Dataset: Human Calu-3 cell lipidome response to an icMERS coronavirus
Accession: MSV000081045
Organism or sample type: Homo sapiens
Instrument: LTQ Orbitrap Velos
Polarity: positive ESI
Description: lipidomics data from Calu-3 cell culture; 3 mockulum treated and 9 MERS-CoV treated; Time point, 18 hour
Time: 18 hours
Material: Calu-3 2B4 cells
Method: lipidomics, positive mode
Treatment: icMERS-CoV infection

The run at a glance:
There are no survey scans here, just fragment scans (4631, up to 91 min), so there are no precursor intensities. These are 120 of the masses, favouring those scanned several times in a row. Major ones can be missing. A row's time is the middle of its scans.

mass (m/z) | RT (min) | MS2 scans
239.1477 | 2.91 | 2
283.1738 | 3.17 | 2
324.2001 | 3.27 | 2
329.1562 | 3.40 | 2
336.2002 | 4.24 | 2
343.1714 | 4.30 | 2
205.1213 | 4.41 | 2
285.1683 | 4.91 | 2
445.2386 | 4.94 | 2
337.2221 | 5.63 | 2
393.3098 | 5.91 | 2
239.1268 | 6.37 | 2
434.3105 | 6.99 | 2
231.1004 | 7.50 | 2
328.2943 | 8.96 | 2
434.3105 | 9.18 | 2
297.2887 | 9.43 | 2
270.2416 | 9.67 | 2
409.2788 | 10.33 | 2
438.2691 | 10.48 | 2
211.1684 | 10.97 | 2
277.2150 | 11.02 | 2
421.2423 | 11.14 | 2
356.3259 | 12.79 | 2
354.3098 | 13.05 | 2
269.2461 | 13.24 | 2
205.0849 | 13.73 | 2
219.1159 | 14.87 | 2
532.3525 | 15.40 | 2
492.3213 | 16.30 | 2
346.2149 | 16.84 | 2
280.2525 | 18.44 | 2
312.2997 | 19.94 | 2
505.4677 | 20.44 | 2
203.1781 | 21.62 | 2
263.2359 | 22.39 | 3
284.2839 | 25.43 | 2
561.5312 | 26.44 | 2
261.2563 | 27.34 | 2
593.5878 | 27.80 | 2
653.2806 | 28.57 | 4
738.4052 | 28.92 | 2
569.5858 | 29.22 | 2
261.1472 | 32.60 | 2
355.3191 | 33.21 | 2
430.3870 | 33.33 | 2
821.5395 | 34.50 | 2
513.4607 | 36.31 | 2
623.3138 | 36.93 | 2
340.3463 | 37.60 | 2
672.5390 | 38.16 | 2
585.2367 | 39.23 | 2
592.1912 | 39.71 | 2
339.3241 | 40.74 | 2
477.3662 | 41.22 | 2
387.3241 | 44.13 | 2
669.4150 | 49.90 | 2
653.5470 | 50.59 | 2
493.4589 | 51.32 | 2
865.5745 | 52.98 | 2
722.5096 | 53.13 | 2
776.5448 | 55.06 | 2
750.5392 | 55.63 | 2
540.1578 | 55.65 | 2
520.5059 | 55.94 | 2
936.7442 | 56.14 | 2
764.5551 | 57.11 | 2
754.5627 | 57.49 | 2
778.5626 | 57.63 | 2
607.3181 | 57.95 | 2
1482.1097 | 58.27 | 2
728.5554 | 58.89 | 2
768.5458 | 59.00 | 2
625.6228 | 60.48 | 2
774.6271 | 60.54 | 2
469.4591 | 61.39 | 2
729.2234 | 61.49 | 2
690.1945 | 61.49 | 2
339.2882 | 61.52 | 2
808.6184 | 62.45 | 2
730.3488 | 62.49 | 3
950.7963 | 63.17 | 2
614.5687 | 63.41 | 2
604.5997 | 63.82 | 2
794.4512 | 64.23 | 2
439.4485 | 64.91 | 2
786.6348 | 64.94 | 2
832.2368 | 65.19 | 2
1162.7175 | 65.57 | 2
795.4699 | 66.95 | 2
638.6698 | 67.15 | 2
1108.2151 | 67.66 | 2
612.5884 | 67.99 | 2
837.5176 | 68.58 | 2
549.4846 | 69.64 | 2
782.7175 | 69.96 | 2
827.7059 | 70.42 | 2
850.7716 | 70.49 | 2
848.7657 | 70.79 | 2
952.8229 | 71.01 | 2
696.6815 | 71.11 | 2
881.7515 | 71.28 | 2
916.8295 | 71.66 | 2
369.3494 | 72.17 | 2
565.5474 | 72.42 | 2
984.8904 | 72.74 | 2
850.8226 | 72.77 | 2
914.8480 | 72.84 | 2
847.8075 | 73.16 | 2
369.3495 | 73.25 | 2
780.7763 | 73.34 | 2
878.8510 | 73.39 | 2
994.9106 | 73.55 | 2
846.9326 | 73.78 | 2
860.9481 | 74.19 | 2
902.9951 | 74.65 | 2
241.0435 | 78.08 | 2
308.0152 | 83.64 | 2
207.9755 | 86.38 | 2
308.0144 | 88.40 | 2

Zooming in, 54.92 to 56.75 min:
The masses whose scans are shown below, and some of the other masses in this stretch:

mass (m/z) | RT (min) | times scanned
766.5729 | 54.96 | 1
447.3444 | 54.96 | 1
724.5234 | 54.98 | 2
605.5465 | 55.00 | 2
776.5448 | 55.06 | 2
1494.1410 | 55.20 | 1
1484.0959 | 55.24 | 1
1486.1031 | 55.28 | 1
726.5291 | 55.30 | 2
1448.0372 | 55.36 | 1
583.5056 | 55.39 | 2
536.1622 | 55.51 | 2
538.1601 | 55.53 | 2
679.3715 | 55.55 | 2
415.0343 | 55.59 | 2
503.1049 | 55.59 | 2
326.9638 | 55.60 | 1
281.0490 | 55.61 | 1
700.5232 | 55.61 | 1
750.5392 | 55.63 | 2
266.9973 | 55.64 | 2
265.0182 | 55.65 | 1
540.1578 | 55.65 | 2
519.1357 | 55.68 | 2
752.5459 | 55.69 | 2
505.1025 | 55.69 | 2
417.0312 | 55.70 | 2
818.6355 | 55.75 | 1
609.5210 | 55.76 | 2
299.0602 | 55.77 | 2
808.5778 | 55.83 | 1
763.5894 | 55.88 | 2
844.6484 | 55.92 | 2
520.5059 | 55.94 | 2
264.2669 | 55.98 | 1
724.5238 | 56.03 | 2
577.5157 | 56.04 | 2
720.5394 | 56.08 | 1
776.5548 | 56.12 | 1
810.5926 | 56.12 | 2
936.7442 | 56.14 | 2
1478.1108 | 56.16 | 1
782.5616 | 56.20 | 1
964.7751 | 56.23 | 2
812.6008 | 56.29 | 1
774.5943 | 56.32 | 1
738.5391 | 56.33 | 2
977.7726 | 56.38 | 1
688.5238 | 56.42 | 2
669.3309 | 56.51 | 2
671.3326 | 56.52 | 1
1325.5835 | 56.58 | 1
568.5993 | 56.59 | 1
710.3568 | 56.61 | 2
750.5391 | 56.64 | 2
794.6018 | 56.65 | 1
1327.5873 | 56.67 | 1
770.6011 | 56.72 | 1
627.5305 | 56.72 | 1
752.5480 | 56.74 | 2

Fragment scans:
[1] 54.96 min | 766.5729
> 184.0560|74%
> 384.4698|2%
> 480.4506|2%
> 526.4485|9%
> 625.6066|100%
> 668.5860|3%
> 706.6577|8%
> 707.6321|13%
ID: Ion formula probably C44H81NO7P+. A better scan would help confirm this.

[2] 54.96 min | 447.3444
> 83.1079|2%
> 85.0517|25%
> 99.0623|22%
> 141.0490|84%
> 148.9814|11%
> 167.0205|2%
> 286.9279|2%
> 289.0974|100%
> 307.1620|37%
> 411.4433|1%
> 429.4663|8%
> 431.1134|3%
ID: Ion formula probably C28H47O4+. A better scan would help confirm this. Some main peaks are unassigned, so the spectrum may be mixed.

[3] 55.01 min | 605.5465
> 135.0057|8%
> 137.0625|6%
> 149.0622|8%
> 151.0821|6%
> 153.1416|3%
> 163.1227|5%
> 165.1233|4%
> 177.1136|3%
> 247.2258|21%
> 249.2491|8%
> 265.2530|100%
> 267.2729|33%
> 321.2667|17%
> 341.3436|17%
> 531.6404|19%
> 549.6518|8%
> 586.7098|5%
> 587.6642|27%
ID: Ion formula probably C39H73O4+. (p = 0.56).
Peak assignments: m/z 265.2530 C18H33O+; m/z 247.2258 C14H31O3+

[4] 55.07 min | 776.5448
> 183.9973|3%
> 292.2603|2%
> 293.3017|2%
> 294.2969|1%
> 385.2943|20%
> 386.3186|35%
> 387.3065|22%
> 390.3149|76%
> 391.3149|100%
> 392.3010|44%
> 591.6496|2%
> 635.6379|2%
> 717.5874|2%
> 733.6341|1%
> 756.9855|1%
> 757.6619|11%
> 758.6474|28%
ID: Ion formula probably C45H77NO7P+. What was isolated is the M+2 isotope of that ion.

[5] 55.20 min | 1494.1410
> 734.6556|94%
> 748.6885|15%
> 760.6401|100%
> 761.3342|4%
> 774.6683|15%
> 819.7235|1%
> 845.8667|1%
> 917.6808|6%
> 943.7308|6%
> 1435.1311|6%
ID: Ion formula probably C80H164N2NaO16P2+. This ion alone may not settle the call. Some main peaks are unassigned, so the spectrum may be mixed.

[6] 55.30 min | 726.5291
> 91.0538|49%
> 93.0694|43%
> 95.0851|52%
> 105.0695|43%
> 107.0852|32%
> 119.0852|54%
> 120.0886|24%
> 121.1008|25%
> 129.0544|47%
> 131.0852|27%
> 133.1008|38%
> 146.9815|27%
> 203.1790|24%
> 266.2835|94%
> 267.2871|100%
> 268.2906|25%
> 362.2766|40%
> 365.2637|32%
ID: Ion formula probably C41H75NO7P+. What was isolated is the M+2 isotope of that ion. (p = 0.69)

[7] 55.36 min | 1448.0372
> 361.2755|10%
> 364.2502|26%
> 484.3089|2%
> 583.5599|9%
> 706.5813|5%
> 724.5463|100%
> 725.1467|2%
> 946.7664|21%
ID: Ion formula C82H149N2O14P2+; adduct and structure open. This ion alone may not settle the call. Some main peaks are unassigned, so the spectrum may be mixed.

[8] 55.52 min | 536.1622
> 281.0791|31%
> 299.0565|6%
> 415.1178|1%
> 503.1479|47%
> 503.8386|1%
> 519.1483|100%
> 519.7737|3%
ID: Likely siloxane background ion. A better scan would help confirm this. (p = 0.93)

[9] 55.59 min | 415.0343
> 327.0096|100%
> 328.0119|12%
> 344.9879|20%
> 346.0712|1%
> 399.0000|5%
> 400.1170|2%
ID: Likely inorganic or metal-containing ion. A better scan would help confirm this. (p = 0.78)

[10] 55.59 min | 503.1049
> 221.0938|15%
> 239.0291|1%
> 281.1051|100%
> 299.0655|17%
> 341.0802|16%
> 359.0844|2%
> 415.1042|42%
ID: Likely siloxane background ion. A better scan would help confirm this. (p = 0.93)

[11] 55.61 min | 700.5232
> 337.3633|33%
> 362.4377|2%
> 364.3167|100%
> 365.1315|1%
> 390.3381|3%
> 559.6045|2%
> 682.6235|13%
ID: Ion formula probably C39H75NO7P+. A better scan would help confirm this. Some main peaks are unassigned, so the spectrum may be mixed.

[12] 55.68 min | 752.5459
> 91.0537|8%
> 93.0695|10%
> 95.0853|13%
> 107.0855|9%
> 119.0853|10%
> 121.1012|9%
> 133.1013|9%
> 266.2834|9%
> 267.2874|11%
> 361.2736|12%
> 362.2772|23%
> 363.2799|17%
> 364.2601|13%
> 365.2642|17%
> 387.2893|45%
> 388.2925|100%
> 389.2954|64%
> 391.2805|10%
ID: Small ions: 133.1013 C10H13+, 121.1012 C9H13+, 119.0853 C9H11+, 107.0855 C8H11+, 95.0853 C7H11+, 93.0695 C7H9+, 91.0537 C7H7+. No confident formula. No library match.

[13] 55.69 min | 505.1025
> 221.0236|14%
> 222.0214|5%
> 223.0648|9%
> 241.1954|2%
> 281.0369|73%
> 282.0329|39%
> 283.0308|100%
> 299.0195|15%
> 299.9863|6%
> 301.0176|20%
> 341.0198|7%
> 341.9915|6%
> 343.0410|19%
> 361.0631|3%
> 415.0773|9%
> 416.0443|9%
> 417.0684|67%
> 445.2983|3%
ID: Likely siloxane background ion. A better scan would help confirm this. (p = 0.93)

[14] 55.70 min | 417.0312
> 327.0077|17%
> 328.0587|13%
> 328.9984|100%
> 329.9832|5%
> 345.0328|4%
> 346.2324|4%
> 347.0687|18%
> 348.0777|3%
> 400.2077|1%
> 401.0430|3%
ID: Likely inorganic or metal-containing ion. A better scan would help confirm this. (p = 0.78)

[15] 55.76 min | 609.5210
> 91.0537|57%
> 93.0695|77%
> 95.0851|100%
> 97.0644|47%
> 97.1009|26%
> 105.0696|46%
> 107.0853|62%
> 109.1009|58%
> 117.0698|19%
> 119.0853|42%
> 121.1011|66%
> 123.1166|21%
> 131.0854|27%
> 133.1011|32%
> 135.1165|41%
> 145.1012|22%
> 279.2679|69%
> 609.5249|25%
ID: Formula candidates: C41H69O3+ 0.88. If right, neutral C41H68O3, [M+H]+. Assuming C41H69O3+: fragment formulas: 279.2679 C19H35O+, 145.1012 C11H13+, 135.1165 C10H15+, 133.1011 C10H13+, 131.0854 C10H11+, 123.1166 C9H15+, 121.1011 C9H13+, 119.0853 C9H11+, 117.0698 C9H9+, 109.1009 C8H13+, 107.0853 C8H11+, 105.0696 C8H9+, 97.1009 C7H13+, 97.0644 C6H9O+, 95.0851 C7H11+, 93.0695 C7H9+, 91.0537 C7H7+. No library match.

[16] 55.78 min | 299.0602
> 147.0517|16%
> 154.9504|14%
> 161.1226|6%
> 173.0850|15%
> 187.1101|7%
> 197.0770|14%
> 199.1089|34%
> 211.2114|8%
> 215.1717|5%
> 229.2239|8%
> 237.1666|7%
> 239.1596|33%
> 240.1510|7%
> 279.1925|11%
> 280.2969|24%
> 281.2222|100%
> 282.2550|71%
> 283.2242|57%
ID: Ion formula probably C12H16N2O3PS+. Some main peaks are unassigned, so the spectrum may be mixed.

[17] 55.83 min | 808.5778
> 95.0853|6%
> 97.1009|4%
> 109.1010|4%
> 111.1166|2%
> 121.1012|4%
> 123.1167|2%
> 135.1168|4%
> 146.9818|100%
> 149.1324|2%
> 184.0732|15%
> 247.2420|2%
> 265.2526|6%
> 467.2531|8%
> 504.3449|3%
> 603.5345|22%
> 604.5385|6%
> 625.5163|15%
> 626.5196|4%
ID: A weak lead: PC 36:2, C44H84NO8P, [M+Na]+. A better scan would help confirm this. (p = 0.64).
Peak assignments: m/z 603.5345 C39H71O4+; m/z 467.2531 C23H41NaO6P+; m/z 265.2526 C18H33O+; m/z 146.9818 C2H5NaO4P+; m/z 135.1168 C10H15+; m/z 121.1012 C9H13+; m/z 109.1010 C8H13+; m/z 95.0853 C7H11+

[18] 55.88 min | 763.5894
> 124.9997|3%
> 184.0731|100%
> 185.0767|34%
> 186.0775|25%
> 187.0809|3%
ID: Ion formula probably C41H84N2O8P+. (p = 0.68).
Peak assignments: m/z 184.0731 C5H15NO4P+

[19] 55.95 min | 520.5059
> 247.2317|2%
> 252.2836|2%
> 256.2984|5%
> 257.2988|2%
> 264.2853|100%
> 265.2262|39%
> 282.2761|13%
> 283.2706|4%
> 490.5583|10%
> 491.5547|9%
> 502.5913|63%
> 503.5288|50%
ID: Ion formula probably C34H66NO2+. Some main peaks are unassigned, so the spectrum may be mixed.

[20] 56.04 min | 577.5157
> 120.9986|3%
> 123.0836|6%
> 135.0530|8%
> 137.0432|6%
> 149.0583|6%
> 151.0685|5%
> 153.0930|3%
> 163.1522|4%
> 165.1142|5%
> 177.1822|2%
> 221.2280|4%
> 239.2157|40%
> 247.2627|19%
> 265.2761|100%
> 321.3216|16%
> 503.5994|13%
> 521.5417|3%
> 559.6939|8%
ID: Ion formula C37H69O4+; adduct and structure open. A better scan would help confirm this. Some main peaks are unassigned, so the spectrum may be mixed.

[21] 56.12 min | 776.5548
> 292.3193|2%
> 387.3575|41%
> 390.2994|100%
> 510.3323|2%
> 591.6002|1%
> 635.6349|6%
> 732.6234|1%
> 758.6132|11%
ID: Ion formula probably C45H79NO7P+. A better scan would help confirm this. (p = 0.71).
Peak assignments: m/z 390.2994 C24H40NO3+

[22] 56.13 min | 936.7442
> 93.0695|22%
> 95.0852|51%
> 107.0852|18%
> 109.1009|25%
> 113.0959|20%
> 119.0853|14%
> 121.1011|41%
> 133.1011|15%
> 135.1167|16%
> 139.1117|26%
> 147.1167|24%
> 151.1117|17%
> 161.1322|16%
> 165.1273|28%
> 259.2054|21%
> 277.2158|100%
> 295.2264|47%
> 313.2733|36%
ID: Ion formula probably C55H102NO10+.
Peak assignments: m/z 313.2733 C19H37O3+; m/z 295.2264 C18H31O3+; m/z 277.2158 C18H29O2+; m/z 259.2054 C18H27O+; m/z 165.1273 C11H17O+; m/z 161.1322 C12H17+; m/z 151.1117 C10H15O+; m/z 147.1167 C11H15+; m/z 139.1117 C9H15O+; m/z 135.1167 C10H15+; m/z 133.1011 C10H13+; m/z 121.1011 C9H13+; m/z 119.0853 C9H11+; m/z 113.0959 C7H13O+; m/z 109.1009 C8H13+; m/z 107.0852 C8H11+; m/z 95.0852 C7H11+; m/z 93.0695 C7H9+

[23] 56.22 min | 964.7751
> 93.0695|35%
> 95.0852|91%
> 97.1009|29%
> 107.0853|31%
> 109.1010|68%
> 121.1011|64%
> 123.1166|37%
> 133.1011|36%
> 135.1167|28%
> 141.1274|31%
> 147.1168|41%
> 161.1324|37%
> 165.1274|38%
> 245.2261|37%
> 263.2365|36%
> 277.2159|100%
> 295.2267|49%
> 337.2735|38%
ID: Ion formula probably C57H106NO10+.
Peak assignments: m/z 337.2735 C21H37O3+; m/z 295.2267 C18H31O3+; m/z 277.2159 C18H29O2+; m/z 263.2365 C18H31O+; m/z 245.2261 C18H29+; m/z 165.1274 C11H17O+; m/z 161.1324 C12H17+; m/z 147.1168 C11H15+; m/z 141.1274 C9H17O+; m/z 135.1167 C10H15+; m/z 133.1011 C10H13+; m/z 123.1166 C9H15+; m/z 121.1011 C9H13+; m/z 109.1010 C8H13+; m/z 107.0853 C8H11+; m/z 97.1009 C7H13+; m/z 95.0852 C7H11+; m/z 93.0695 C7H9+

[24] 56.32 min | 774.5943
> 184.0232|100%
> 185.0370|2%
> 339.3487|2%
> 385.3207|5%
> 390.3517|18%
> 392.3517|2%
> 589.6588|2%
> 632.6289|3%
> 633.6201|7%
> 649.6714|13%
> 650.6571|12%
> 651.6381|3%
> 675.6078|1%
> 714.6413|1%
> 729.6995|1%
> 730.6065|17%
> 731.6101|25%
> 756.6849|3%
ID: Ion formula probably C43H85NO8P+. A better scan would help confirm this. (p = 0.59).
Peak assignments: m/z 184.0232 C7H6NO5+

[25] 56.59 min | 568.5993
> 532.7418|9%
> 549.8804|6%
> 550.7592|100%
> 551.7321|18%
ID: Ion formula probably C37H78NO2+. A better scan would help confirm this.

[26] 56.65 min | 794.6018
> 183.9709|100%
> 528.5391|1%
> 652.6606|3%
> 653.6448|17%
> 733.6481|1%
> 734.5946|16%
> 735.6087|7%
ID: Ion formula probably C46H85NO7P+. A better scan would help confirm this. Some main peaks are unassigned, so the spectrum may be mixed.

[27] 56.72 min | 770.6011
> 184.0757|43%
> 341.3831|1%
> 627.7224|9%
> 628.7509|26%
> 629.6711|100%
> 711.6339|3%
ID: Ion formula probably C44H85NO7P+. A better scan would help confirm this. Some main peaks are unassigned, so the spectrum may be mixed.

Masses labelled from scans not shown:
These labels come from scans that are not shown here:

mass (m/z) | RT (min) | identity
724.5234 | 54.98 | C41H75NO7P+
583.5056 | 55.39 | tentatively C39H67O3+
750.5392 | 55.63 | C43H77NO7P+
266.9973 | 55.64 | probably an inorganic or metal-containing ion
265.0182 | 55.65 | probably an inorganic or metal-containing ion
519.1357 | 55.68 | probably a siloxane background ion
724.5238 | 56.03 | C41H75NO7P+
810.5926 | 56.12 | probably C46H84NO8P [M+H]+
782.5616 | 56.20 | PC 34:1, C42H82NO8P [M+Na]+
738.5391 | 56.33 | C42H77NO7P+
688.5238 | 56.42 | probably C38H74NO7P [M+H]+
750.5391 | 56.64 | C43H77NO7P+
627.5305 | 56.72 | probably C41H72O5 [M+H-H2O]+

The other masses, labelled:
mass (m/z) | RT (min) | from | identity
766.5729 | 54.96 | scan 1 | tentatively C44H81NO7P+
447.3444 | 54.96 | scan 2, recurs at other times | tentatively C28H47O4+ (the spectrum may be mixed) (perhaps background, or a peak's tail)
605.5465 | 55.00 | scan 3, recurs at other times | tentatively C39H73O4+ (perhaps background, or a peak's tail)
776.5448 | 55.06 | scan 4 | perhaps an isotope peak of C45H77NO7P+
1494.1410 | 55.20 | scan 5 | tentatively C80H164N2NaO16P2+ (the spectrum may be mixed)
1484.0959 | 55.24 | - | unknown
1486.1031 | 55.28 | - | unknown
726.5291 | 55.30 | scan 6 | perhaps an isotope peak of C41H75NO7P+
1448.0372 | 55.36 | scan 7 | probably C82H149N2O14P2+ (the spectrum may be mixed)
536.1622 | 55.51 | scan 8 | probably a siloxane background ion
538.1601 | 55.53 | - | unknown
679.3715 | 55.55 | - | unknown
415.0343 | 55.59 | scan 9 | probably an inorganic or metal-containing ion
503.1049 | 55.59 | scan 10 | probably a siloxane background ion
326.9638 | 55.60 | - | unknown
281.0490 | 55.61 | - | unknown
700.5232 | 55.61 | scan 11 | tentatively C39H75NO7P+ (the spectrum may be mixed)
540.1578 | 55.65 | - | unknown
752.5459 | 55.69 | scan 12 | unknown
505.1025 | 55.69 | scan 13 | probably a siloxane background ion
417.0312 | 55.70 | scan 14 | probably an inorganic or metal-containing ion
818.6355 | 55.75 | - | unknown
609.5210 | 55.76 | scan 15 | unknown
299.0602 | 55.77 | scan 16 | tentatively C12H16N2O3PS+ (the spectrum may be mixed)
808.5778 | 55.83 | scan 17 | tentatively PC 36:2, C44H84NO8P [M+Na]+
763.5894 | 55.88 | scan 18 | tentatively C41H84N2O8P+
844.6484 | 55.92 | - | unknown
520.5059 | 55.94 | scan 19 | tentatively C34H66NO2+ (the spectrum may be mixed)
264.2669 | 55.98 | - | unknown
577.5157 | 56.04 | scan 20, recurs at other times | probably C37H69O4+ (the spectrum may be mixed) (perhaps background, or a peak's tail)
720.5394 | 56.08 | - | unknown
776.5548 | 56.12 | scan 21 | tentatively C45H79NO7P+
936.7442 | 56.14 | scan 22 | tentatively C55H102NO10+
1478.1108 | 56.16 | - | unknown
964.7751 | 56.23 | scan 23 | tentatively C57H106NO10+
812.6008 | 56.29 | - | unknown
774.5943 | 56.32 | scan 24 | tentatively C43H85NO8P+
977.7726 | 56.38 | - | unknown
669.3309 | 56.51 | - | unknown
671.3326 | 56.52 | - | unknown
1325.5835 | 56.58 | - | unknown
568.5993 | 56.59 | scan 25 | tentatively C37H78NO2+
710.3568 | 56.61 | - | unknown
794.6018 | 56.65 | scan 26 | tentatively C46H85NO7P+ (the spectrum may be mixed)
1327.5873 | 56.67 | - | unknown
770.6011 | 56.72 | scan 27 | tentatively C44H85NO7P+ (the spectrum may be mixed)
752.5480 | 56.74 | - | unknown